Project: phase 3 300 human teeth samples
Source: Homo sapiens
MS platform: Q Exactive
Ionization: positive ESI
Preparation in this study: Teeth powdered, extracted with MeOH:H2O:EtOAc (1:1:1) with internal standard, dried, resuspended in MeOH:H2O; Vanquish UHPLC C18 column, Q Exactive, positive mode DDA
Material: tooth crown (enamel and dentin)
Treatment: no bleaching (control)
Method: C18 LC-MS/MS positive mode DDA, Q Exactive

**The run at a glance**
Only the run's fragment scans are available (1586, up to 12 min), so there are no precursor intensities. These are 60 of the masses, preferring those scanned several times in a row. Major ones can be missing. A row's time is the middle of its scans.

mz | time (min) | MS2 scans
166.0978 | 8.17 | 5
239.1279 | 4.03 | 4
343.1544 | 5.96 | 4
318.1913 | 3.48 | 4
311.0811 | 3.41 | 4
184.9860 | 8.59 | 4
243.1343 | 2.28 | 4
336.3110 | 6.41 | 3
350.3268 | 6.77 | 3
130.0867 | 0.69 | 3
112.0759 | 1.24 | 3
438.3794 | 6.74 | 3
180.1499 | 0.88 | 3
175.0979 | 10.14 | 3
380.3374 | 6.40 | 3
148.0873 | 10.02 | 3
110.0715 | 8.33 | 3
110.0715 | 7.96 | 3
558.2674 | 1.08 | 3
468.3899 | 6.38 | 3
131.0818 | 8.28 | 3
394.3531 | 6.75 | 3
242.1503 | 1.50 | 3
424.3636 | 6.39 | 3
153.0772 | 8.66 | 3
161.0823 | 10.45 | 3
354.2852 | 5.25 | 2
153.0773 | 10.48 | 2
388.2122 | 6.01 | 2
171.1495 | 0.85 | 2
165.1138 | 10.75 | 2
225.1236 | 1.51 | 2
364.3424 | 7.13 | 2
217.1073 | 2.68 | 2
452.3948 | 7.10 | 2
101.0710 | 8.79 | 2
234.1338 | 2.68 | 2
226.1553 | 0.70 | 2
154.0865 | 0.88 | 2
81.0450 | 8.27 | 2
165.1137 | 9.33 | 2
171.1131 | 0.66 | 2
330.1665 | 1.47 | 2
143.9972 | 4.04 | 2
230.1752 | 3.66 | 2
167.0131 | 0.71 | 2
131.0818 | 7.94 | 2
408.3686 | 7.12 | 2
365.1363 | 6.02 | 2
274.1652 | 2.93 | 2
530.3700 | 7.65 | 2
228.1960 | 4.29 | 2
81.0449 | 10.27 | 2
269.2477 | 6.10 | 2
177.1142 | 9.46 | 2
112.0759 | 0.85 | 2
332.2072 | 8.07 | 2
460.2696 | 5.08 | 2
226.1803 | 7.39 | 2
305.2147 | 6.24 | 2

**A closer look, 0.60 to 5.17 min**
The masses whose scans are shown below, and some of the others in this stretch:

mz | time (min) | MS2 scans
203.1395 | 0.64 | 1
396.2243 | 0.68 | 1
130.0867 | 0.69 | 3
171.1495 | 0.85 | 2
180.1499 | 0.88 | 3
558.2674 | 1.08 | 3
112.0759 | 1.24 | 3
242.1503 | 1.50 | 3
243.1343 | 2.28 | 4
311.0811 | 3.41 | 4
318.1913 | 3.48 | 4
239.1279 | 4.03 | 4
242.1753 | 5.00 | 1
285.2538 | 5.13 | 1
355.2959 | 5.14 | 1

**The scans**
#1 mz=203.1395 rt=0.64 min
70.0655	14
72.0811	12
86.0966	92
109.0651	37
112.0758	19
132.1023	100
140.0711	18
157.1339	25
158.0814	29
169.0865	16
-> Ion C9H19N2O3+, likely [M+H]+ of C9H18N2O3; structure open. Confidence 0.73.
Annotated peaks:
- m/z 70.0655 C4H8N+
- m/z 72.0811 C4H10N+
- m/z 86.0966 C5H12N+
- m/z 109.0651 C7H9O+
- m/z 112.0758 C6H10NO+ (C3H9NO2 lost)
- m/z 132.1023 C6H14NO2+ (C3H5NO lost)
- m/z 140.0711 C7H10NO2+
- m/z 157.1339 C8H17N2O+ (CH2O2 lost)
- m/z 158.0814 C7H12NO3+ (C2H7N lost)
Ranked candidates for C9H18N2O3 [M+H]+:
- Ala-Ile, CCC(C)C(NC(=O)C(C)N)C(=O)O 6%
- Ala-Leu, CC(C)CC(NC(=O)C(C)N)C(=O)O 4%
- none of these 90%

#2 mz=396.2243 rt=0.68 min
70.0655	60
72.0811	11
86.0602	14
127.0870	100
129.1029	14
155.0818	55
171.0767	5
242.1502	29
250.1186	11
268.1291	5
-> Ion C18H30N5O5+, likely [M+H]+ of C18H29N5O5; structure open. Confidence 0.95. Class: Carboxylic acids and derivatives.
Annotated peaks:
- m/z 70.0655 C4H8N+
- m/z 72.0811 C4H10N+
- m/z 86.0602 C4H8NO+
- m/z 127.0870 C6H11N2O+
- m/z 129.1029 C6H13N2O+
- m/z 155.0818 C7H11N2O2+
- m/z 171.0767 C7H11N2O3+
- m/z 242.1502 C11H20N3O3+
- m/z 250.1186 C12H16N3O3+
- m/z 268.1291 C12H18N3O4+
Ranked candidates for C18H29N5O5 [M+H]+:
- NCC(=O)N1CCCC1C(=O)N1CC(O)CC1C(=O)NCC(=O)N1CCCC1 (in silico) 15%
- none of these 85%

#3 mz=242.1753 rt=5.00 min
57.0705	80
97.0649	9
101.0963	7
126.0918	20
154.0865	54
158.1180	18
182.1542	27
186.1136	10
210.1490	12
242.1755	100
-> Composition C13H24NO3+; not identified further. Confidence 0.99.
Annotated peaks:
- m/z 57.0705 C4H9+
- m/z 97.0649 C6H9O+
- m/z 101.0963 C6H13O+
- m/z 126.0918 C7H12NO+
- m/z 154.0865 C8H12NO2+ (C5H12O lost)
- m/z 158.1180 C8H16NO2+ (C5H8O lost)
- m/z 182.1542 C11H20NO+ (C2H4O2 lost)
- m/z 186.1136 C9H16NO3+ (C4H8 lost)
- m/z 210.1490 C12H20NO2+ (CH4O lost)
- m/z 242.1755 C13H24NO3+ precursor

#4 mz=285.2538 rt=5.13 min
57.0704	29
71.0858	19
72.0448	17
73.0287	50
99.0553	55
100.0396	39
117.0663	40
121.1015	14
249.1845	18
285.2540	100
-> Composition C16H33N2O2+; not identified further. This ion alone may not settle the call. Confidence 0.93.
Annotated peaks:
- m/z 57.0704 C4H9+
- m/z 71.0858 C5H11+
- m/z 72.0448 C3H6NO+
- m/z 73.0287 C3H5O2+
- m/z 99.0553 C4H7N2O+
- m/z 100.0396 C4H6NO2+
- m/z 117.0663 C4H9N2O2+
- m/z 121.1015 C9H13+
- m/z 285.2540 C16H33N2O2+ precursor

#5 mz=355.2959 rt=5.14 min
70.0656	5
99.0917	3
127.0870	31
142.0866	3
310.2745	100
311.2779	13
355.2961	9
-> Ion C20H39N2O3+, likely [M+H]+ of C20H38N2O3; structure open. Confidence 0.96.
Annotated peaks:
- m/z 70.0656 C4H8N+
- m/z 127.0870 C6H11N2O+
- m/z 310.2745 C19H36NO2+ (CH3NO lost)
- m/z 355.2961 C20H39N2O3+ precursor
Ranked candidates for C20H38N2O3 [M+H]+:
- CCCCCCCCCCCCOC(=O)CCN1CCCC1C(N)=O (in silico) 12%
- none of these 88%

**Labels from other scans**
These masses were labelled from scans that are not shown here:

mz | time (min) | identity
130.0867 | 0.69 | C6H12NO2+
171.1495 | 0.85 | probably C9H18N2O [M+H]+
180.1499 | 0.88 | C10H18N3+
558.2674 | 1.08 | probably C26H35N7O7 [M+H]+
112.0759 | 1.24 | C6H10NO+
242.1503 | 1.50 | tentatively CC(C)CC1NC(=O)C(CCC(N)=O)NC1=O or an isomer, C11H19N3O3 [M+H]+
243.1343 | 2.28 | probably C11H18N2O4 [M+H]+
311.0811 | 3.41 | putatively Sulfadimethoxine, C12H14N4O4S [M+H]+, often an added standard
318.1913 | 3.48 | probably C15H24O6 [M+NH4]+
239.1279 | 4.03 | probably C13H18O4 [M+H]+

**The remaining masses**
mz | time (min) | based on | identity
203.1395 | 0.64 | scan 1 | probably C9H18N2O3 [M+H]+
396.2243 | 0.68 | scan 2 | probably C18H29N5O5 [M+H]+
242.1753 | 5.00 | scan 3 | C13H24NO3+
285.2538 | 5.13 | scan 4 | probably C16H33N2O2+
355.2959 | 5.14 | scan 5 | probably C20H38N2O3 [M+H]+